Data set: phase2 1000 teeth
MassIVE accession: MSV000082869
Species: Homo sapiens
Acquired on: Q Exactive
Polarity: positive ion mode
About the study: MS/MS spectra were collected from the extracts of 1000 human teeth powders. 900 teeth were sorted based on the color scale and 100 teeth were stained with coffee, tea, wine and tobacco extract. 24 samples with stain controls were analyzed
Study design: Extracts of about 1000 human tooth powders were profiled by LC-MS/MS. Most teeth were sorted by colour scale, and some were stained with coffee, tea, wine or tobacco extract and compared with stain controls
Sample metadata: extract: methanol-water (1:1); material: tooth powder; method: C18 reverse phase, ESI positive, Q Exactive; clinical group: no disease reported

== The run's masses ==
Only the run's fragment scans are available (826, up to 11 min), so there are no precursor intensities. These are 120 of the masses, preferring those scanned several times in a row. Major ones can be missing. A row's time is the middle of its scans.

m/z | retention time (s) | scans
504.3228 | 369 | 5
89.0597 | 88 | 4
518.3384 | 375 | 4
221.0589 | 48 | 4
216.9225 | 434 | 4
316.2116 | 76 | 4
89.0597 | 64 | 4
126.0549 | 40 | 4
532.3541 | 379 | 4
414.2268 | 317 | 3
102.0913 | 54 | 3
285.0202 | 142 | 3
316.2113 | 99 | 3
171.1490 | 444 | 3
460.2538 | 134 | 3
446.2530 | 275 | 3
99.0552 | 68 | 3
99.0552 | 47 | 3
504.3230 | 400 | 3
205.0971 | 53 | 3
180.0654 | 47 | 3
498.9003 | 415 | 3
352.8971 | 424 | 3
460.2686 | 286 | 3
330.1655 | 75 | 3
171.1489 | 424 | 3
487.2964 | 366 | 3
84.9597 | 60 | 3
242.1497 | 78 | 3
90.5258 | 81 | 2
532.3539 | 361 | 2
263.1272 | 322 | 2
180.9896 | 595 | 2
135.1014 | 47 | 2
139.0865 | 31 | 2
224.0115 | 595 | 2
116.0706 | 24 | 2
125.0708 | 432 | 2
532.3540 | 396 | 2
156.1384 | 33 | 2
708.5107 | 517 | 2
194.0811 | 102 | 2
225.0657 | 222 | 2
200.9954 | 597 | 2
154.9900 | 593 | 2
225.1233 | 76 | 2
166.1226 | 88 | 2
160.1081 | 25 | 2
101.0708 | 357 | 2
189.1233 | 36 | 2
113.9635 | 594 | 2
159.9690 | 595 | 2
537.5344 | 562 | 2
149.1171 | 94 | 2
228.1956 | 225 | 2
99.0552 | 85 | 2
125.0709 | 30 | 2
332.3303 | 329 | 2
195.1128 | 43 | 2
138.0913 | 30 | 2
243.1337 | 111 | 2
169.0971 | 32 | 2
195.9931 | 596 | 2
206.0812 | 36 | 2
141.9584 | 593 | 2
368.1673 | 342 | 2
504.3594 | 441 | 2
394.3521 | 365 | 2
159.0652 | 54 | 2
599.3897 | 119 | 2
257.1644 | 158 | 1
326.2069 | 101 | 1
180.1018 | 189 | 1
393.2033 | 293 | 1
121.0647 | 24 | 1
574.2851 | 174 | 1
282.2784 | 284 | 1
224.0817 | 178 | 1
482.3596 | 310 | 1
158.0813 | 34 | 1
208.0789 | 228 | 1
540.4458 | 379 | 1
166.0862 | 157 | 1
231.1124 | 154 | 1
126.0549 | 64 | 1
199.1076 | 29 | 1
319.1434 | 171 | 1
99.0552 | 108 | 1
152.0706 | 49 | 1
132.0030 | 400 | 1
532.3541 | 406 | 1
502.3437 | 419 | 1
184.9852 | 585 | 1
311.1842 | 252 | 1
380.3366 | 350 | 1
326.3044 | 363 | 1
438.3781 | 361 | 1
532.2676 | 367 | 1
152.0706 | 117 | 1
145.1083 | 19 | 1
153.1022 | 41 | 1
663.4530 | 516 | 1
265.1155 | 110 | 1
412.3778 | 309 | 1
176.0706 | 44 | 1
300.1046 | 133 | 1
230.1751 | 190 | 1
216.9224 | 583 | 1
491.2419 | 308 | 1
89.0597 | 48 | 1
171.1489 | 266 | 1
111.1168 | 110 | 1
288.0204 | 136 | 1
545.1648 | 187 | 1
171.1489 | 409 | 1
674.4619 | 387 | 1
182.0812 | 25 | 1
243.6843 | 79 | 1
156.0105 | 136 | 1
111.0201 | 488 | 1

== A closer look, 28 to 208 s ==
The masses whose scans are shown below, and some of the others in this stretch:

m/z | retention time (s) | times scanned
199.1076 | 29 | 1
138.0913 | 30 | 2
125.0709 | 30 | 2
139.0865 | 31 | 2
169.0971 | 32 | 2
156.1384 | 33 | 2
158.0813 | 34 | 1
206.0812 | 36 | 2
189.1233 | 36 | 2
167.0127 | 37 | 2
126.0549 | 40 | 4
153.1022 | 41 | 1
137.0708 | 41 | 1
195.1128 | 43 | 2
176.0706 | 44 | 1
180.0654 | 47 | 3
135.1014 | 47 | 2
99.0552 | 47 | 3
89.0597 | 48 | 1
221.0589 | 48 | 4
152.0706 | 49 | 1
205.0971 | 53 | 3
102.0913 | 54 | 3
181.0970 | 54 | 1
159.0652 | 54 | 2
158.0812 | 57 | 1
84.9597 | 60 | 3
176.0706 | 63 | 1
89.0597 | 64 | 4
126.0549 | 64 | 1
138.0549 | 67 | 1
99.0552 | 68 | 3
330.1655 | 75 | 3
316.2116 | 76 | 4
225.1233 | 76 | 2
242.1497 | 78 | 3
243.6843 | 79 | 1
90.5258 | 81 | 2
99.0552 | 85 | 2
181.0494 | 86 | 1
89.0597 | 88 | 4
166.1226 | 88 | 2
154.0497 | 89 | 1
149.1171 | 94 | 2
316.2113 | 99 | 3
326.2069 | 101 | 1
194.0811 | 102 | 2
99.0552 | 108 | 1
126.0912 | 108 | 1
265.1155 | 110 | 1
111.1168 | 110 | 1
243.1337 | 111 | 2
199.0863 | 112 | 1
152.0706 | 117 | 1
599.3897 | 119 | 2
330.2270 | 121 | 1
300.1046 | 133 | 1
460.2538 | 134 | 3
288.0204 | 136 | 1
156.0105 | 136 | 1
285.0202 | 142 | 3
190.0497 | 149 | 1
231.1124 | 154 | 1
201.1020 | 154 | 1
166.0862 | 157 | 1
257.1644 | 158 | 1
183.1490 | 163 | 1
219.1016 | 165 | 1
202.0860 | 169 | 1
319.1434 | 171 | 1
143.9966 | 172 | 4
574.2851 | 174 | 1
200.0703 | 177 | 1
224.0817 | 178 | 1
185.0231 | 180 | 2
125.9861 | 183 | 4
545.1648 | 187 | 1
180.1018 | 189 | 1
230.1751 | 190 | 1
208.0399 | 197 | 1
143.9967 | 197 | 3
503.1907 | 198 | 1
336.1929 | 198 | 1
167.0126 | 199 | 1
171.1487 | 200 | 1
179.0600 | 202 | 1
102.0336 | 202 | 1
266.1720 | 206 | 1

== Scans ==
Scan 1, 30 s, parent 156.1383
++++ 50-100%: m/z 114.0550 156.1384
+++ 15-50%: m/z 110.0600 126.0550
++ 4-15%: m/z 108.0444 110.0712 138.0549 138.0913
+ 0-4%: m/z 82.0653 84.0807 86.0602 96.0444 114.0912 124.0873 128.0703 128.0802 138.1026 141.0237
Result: Ion formula C9H18NO+; adduct and structure open. A better scan would help confirm this. Much of the strong signal is not assigned to this ion.

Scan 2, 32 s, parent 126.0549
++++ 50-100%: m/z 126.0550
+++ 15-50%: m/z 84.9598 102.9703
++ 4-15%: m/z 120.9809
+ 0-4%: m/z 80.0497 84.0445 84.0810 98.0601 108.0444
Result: Ion formula C6H8NO2+; adduct and structure open.

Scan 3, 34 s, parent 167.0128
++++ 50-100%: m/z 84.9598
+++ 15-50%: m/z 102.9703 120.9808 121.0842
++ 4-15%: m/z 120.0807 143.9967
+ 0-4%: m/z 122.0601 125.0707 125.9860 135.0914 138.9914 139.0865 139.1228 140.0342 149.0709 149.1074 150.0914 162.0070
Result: Likely calcium adduct ion: CaC5H7N2O2+. A better scan would help confirm this. Confidence 0.87.

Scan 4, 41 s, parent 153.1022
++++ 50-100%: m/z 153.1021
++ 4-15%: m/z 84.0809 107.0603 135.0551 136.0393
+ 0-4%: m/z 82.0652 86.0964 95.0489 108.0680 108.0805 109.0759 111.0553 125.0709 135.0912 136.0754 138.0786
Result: Ion C8H13N2O+, likely [M+H]+ of C8H12N2O; structure open. Confidence 0.94.
Assigned peaks:
  82.0652 = C5H8N+ loss of C3H5NO
  84.0809 = C5H10N+ loss of C3H3NO
  86.0964 = C5H12N+ loss of C3HNO
  95.0489 = C6H7O+ loss of C2H6N2
  107.0603 = C6H7N2+ loss of C2H6O
  108.0680 = C6H8N2+•
  108.0805 = C7H10N+ loss of CH3NO
  109.0759 = C6H9N2+ loss of C2H4O
  111.0553 = C5H7N2O+ loss of C3H6
  125.0709 = C6H9N2O+ loss of C2H4
  135.0912 = C8H11N2+ loss of H2O
  136.0754 = C8H10NO+ loss of NH3
  138.0786 = C7H10N2O+•
  153.1021 = C8H13N2O+ (precursor)

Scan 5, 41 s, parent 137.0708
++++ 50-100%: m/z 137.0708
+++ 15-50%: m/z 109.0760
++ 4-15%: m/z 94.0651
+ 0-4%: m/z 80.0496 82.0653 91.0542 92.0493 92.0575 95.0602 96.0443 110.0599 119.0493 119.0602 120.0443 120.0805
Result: Ion formula C7H9N2O+; adduct and structure open. Confidence 1.00.
Assigned peaks:
  80.0496 = C5H6N+ loss of C2H3NO
  82.0653 = C5H8N+ loss of C2HNO
  94.0651 = C6H8N+ loss of HNCO
  95.0602 = C5H7N2+ loss of C2H2O
  96.0443 = C5H6NO+ loss of C2H3N
  109.0760 = C6H9N2+ loss of CO
  110.0599 = C6H8NO+ loss of HCN
  119.0602 = C7H7N2+ loss of H2O
  137.0708 = C7H9N2O+ (precursor)

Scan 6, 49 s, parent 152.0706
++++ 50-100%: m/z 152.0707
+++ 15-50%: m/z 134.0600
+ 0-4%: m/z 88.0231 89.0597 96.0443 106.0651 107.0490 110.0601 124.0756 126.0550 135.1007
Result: Ion formula C8H10NO2+; adduct and structure open. Confidence 1.00.
Assigned peaks:
  110.0601 = C6H8NO+ loss of C2H2O
  124.0756 = C7H10NO+ loss of CO
  134.0600 = C8H8NO+ loss of H2O
  152.0707 = C8H10NO2+ (precursor)

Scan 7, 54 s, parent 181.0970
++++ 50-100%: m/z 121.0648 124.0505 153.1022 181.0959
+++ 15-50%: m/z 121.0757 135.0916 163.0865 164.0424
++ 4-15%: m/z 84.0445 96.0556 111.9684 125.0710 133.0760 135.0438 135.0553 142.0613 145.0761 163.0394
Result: Ion formula C9H13N2O2+; adduct and structure open. Confidence 0.98.
Assigned peaks:
  84.0445 = C4H6NO+ loss of C5H7NO
  121.0648 = C8H9O+ loss of CH4N2O
  121.0757 = C7H9N2+ loss of C2H4O2
  125.0710 = C6H9N2O+ loss of C3H4O
  133.0760 = C8H9N2+ loss of CH4O2
  135.0438 = C8H7O2+ loss of CH6N2
  135.0553 = C7H7N2O+ loss of C2H6O
  135.0916 = C8H11N2+ loss of CH2O2
  145.0761 = C9H9N2+ loss of 2 H2O
  153.1022 = C8H13N2O+ loss of CO
  163.0865 = C9H11N2O+ loss of H2O
  181.0959 = C9H13N2O2+ (precursor)

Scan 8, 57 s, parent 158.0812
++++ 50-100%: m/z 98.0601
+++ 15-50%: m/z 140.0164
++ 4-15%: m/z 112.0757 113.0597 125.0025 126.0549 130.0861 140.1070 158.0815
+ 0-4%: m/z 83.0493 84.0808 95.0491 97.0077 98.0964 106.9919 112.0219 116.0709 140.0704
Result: Ion formula C7H12NO3+; adduct and structure open. Confidence 0.99.
Assigned peaks:
  98.0601 = C5H8NO+ loss of C2H4O2
  112.0757 = C6H10NO+ loss of CH2O2
  113.0597 = C6H9O2+ loss of CH3NO
  126.0549 = C6H8NO2+ loss of CH4O
  130.0861 = C6H12NO2+ loss of CO
  158.0815 = C7H12NO3+ (precursor)

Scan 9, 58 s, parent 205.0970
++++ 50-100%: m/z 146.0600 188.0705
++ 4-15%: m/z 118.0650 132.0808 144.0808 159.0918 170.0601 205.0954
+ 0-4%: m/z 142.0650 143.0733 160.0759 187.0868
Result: C11H12N2O2, seen as [M+H]+. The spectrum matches Tryptophan, NC(Cc1c[nH]c2ccccc12)C(=O)O (MSI level 2). Could also be O=C(O)CNCc1c[nH]c2ccccc12. (Indoles and derivatives).
Assigned peaks:
  118.0650 = C8H8N+ loss of C3H5NO2
  132.0808 = C9H10N+ loss of C2H3NO2
  142.0650 = C10H8N+ loss of CH5NO2
  144.0808 = C10H10N+ loss of CH3NO2
  146.0600 = C9H8NO+ loss of C2H5NO
  159.0918 = C10H11N2+ loss of CH2O2
  160.0759 = C10H10NO+ loss of CH3NO
  170.0601 = C11H8NO+ loss of H2O + NH3
  188.0705 = C11H10NO2+ loss of NH3
  205.0954 = C11H13N2O2+ (precursor)

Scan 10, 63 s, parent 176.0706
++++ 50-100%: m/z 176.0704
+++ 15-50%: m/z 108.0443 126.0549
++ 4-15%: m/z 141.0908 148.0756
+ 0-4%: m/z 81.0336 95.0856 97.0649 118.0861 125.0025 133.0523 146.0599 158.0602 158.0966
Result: Ion formula C10H10NO2+; adduct and structure open. Confidence 1.00.
Assigned peaks:
  81.0336 = C5H5O+ loss of C5H5NO
  108.0443 = C6H6NO+ loss of C4H4O
  126.0549 = C6H8NO2+ loss of C4H2
  148.0756 = C9H10NO+ loss of CO
  176.0704 = C10H10NO2+ (precursor)

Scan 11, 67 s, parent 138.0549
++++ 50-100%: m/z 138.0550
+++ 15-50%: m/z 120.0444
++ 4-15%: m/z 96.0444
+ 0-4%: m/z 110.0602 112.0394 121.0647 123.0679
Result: Ion formula C7H8NO2+; adduct and structure open. Confidence 1.00.
Assigned peaks:
  96.0444 = C5H6NO+ loss of C2H2O
  110.0602 = C6H8NO+ loss of CO
  120.0444 = C7H6NO+ loss of H2O
  138.0550 = C7H8NO2+ (precursor)

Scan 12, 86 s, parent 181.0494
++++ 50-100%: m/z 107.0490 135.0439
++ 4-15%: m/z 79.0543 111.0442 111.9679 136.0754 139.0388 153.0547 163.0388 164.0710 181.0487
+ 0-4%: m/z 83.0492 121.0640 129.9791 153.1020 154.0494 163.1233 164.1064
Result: Level 3: related to the [M+H-H2O]+ ion of Vanylglycol, COc1cc(C(O)CO)ccc1O, with +O -H2 (+13.9793 Da). Ion formula C9H9O4+. Most simply CH2 oxidized to a carbonyl, position undetermined. The formula is firmer than the structure.
Assigned peaks:
  79.0543 = C6H7+ loss of C3H2O4
  107.0490 = C7H7O+ loss of C2H2O3
  111.0442 = C6H7O2+ loss of C3H2O2
  135.0439 = C8H7O2+ loss of CH2O2
  139.0388 = C7H7O3+ loss of C2H2O
  153.0547 = C8H9O3+ loss of CO
  163.0388 = C9H7O3+ loss of H2O
  181.0487 = C9H9O4+ (precursor)

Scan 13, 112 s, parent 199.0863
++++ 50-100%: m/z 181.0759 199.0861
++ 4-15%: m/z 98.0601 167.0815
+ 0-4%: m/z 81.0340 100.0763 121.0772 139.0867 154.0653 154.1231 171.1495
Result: Ion formula C12H11N2O+; adduct and structure open. May be an in-source fragment. Confidence 1.00.
Assigned peaks:
  181.0759 = C12H9N2+ loss of H2O
  199.0861 = C12H11N2O+ (precursor)

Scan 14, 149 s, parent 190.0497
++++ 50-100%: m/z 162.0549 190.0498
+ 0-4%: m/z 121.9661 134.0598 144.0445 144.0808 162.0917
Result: Ion C10H8NO3+, likely [M+H]+ of C10H7NO3; structure open. Confidence 0.99. Likely class: Quinolines and derivatives.
Assigned peaks:
  162.0549 = C9H8NO2+ loss of CO
  190.0498 = C10H8NO3+ (precursor)

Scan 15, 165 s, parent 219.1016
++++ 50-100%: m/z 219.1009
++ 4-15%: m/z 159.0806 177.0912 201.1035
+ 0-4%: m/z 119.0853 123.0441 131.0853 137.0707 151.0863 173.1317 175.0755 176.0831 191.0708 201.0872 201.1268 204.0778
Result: Ion formula C13H15O3+; adduct and structure open. Confidence 1.00.
Assigned peaks:
  119.0853 = C9H11+ loss of C4H4O3
  123.0441 = C7H7O2+ loss of C6H8O
  131.0853 = C10H11+ loss of C3H4O3
  159.0806 = C11H11O+ loss of C2H4O2
  175.0755 = C11H11O2+ loss of C2H4O
  176.0831 = C11H12O2+•
  177.0912 = C11H13O2+ loss of C2H2O
  191.0708 = C11H11O3+ loss of C2H4
  204.0778 = C12H12O3+•
  219.1009 = C13H15O3+ (precursor)

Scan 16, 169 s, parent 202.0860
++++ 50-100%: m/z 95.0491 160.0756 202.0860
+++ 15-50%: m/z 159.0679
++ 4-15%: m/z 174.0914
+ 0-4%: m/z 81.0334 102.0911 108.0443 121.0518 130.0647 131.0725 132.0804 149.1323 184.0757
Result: Ion formula C12H12NO2+; adduct and structure open. Confidence 0.99.
Assigned peaks:
  95.0491 = C6H7O+ loss of C6H5NO
  159.0679 = C10H9NO+•
  160.0756 = C10H10NO+ loss of C2H2O
  174.0914 = C11H12NO+ loss of CO
  202.0860 = C12H12NO2+ (precursor)

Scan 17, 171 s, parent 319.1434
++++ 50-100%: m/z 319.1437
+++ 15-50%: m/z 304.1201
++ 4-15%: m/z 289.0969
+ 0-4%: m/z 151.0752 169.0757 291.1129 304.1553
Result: Ion formula C20H19N2O2+; adduct and structure open. Confidence 1.00.
Assigned peaks:
  151.0752 = C9H11O2+ loss of C11H8N2
  169.0757 = C11H9N2+ loss of C9H10O2
  289.0969 = C18H13N2O2+ loss of C2H6
  304.1201 = C19H16N2O2+•
  319.1437 = C20H19N2O2+ (precursor)

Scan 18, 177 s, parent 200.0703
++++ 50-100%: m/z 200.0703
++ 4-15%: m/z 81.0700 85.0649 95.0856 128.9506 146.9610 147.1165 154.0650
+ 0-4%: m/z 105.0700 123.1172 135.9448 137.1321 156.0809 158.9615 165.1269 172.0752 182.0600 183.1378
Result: Ion formula probably C12H10NO2+.

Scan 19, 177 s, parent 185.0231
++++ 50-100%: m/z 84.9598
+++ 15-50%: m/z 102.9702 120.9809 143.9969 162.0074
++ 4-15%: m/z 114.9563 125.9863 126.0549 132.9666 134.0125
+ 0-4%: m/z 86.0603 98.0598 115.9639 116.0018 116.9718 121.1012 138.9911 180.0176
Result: Likely calcium adduct ion: CaC5H9N2O3+. Confidence 0.93.

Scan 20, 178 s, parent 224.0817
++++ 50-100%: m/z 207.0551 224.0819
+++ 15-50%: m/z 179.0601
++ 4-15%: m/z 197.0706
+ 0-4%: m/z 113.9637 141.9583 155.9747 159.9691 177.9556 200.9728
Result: [M+H]+ of C13H9N3O, probably phenazine-1-carboxamide, NC(=O)c1cccc2nc3ccccc3nc12. Confidence 0.86. Likely class: Diazanaphthalenes.
Assigned peaks:
  179.0601 = C12H7N2+ loss of CH3NO
  197.0706 = C12H9N2O+ loss of HCN
  207.0551 = C13H7N2O+ loss of NH3
  224.0819 = C13H10N3O+ (precursor)
Chance of each structure for C13H9N3O [M+H]+:
  phenazine-1-carboxamide, NC(=O)c1cccc2nc3ccccc3nc12 86%
  other 14%

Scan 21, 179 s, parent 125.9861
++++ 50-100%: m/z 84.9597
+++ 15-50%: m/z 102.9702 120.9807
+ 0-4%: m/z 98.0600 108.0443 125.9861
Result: Likely calcium adduct ion: CaC3H4NO2+. Confidence 0.65.

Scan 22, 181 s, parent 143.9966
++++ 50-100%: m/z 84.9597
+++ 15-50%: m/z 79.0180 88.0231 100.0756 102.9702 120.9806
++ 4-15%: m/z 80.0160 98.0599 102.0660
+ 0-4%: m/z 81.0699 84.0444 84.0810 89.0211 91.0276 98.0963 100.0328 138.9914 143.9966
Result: Likely calcium adduct ion: CaC3H6NO3+. Confidence 0.58.

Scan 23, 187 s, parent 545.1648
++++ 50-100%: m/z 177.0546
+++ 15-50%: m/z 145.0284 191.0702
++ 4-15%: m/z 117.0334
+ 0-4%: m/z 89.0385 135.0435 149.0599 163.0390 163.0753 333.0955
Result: Ion C27H29O12+, likely [M+H]+ of C27H28O12; structure open. Confidence 1.00. Likely class: Organooxygen compounds.
Assigned peaks:
  117.0334 = C8H5O+
  145.0284 = C9H5O2+
  177.0546 = C10H9O3+
  191.0702 = C11H11O3+
Chance of each structure for C27H28O12 [M+H]+:
  COc1ccc(C=CC(=O)OC2CC(O)(C(=O)O)CC(O)C2OC(=O)C=Cc2ccc(O)c(OC)c2)cc1O 22%
  4,5-Diferuloylquinic acid, COc1cc(C=CC(=O)OC2CC(O)(C(=O)O)CC(O)C2OC(=O)C=Cc2ccc(O)c(OC)c2)ccc1O 6%
  3,5-Diferuloylquinic acid, COc1cc(C=CC(=O)OC2CC(O)(C(=O)O)CC(OC(=O)C=Cc3ccc(O)c(OC)c3)C2O)ccc1O 3%
  other 69%

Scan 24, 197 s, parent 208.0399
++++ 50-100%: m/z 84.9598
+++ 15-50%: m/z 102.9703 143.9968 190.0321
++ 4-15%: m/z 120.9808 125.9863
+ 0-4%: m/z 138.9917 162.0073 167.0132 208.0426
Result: Reads as inorganic or metal-containing ion. Confidence 0.80.

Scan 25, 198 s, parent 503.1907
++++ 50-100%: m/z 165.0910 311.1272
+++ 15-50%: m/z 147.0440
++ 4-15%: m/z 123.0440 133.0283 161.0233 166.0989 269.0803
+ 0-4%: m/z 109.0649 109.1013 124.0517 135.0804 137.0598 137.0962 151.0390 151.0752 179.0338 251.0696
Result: Ion formula probably C26H31O10+. Confidence 0.51.
Assigned peaks:
  123.0440 = C7H7O2+
  133.0283 = C8H5O2+
  147.0440 = C9H7O2+
  161.0233 = C9H5O3+
  165.0910 = C10H13O2+
  269.0803 = C16H13O4+
  311.1272 = C19H19O4+ loss of C7H12O6

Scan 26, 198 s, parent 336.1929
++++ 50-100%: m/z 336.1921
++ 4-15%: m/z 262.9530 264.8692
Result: Ion formula C20H27NNaO2+; adduct and structure open. This ion alone may not settle the call.

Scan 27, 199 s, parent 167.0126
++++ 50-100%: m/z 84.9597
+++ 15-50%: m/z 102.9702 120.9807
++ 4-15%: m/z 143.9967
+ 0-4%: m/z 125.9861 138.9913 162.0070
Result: Reads as inorganic or metal-containing ion. Confidence 0.80.

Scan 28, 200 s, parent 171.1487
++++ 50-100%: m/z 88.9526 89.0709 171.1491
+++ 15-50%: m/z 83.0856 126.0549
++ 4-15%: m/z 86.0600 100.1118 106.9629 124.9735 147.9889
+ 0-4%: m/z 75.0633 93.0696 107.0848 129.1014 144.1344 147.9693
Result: Ion C9H19N2O+, likely [M+H]+ of C9H18N2O; structure open.

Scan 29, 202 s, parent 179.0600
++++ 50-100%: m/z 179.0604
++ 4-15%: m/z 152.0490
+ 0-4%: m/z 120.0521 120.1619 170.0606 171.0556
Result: Ion formula probably C12H7N2+. May be an in-source fragment.

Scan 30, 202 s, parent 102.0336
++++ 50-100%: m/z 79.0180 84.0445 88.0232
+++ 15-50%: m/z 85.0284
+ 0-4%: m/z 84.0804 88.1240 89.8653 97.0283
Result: Formula: undetermined. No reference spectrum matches.

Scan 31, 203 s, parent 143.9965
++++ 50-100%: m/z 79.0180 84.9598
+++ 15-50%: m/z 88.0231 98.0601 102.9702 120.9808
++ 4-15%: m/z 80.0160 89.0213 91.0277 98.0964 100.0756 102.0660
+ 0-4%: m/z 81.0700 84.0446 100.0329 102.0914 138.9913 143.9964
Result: Likely calcium adduct ion: CaC3H6NO3+. Confidence 0.58.

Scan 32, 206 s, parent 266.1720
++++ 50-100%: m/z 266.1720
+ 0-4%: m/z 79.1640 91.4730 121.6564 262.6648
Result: Ion formula C13H25NNaO3+; adduct and structure open. This ion alone may not settle the call.

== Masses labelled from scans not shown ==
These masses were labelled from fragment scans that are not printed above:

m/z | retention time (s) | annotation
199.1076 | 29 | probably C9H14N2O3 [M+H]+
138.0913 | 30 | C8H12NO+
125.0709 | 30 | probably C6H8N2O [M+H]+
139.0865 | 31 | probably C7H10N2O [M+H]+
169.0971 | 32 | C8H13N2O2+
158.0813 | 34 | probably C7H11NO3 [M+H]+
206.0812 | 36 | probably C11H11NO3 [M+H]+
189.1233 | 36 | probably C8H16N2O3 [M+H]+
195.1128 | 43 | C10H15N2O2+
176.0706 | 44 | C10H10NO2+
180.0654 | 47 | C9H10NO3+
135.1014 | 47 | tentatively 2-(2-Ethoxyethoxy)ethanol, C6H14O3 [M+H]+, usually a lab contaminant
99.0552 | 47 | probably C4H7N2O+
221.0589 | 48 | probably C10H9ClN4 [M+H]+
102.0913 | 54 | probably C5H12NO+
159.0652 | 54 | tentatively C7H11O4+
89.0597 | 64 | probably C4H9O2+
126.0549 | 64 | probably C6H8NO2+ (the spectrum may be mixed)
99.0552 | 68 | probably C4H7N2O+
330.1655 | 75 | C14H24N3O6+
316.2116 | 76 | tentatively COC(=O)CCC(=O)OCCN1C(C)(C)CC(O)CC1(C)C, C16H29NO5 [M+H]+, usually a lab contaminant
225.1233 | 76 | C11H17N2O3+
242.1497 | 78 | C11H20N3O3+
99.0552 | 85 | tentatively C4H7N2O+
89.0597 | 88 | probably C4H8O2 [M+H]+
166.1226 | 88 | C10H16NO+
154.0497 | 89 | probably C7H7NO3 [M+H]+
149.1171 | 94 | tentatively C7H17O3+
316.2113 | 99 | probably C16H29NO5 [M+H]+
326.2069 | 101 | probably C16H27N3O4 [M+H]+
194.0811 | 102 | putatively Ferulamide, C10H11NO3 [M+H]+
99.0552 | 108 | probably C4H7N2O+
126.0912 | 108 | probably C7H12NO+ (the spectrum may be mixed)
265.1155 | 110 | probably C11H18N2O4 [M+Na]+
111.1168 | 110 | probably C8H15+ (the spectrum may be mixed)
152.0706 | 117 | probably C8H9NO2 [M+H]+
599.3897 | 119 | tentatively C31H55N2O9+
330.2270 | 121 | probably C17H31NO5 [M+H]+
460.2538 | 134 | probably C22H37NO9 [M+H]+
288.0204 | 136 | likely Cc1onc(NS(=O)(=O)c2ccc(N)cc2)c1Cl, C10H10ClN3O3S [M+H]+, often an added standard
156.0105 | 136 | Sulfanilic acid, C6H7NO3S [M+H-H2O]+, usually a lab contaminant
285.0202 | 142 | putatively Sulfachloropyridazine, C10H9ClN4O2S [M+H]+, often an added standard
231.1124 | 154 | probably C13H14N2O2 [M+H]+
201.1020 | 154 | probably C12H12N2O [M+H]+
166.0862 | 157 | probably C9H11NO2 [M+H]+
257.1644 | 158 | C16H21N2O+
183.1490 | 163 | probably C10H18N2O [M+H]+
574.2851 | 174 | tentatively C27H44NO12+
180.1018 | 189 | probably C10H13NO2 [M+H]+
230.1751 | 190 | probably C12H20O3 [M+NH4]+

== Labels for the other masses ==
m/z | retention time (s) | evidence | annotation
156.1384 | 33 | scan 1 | probably C9H18NO+ (the spectrum may be mixed)
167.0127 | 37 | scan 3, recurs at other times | probably a calcium adduct ion (perhaps background, or a peak's tail)
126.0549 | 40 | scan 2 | probably C6H8NO2+
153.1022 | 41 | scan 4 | probably C8H12N2O [M+H]+
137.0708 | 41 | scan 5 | C7H9N2O+
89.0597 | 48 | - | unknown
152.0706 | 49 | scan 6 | C8H10NO2+
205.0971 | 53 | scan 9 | putatively Tryptophan or an isomer, C11H12N2O2 [M+H]+
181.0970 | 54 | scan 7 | C9H13N2O2+
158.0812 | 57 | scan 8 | C7H12NO3+
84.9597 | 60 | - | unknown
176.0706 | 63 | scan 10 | C10H10NO2+
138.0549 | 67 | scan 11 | C7H8NO2+
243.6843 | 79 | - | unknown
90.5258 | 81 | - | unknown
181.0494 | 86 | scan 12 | C9H9O4+
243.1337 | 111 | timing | probably [M+H]+ of the molecule that gives 265.1155 (C11H18N2O4)
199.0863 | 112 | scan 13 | C12H11N2O+
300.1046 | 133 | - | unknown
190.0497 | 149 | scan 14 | probably C10H7NO3 [M+H]+
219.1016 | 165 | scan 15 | C13H15O3+
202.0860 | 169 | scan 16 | C12H12NO2+
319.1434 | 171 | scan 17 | C20H19N2O2+
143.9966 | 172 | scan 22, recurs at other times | probably a calcium adduct ion (perhaps background, or a peak's tail)
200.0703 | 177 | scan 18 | tentatively C12H10NO2+
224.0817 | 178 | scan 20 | likely phenazine-1-carboxamide, C13H9N3O [M+H]+
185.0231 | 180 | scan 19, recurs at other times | probably a calcium adduct ion (perhaps background, or a peak's tail)
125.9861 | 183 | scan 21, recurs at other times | probably a calcium adduct ion (perhaps background, or a peak's tail)
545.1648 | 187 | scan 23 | probably C27H28O12 [M+H]+
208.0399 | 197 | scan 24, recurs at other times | probably an inorganic or metal-containing ion (perhaps background, or a peak's tail)
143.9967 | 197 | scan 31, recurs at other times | probably a calcium adduct ion (perhaps background, or a peak's tail)
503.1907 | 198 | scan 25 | tentatively C26H31O10+
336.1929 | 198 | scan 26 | probably C20H27NNaO2+
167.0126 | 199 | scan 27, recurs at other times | probably an inorganic or metal-containing ion (perhaps background, or a peak's tail)
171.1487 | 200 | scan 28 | probably C9H18N2O [M+H]+
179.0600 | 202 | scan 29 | tentatively C12H7N2+
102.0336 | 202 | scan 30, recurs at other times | unknown (perhaps background, or a peak's tail)
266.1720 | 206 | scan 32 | probably C13H25NNaO3+

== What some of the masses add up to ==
- At 110 s, 2 masses probably come from one molecule, C11H18N2O4: 265.1155 [M+Na]+ and 243.1337 [M+H]+.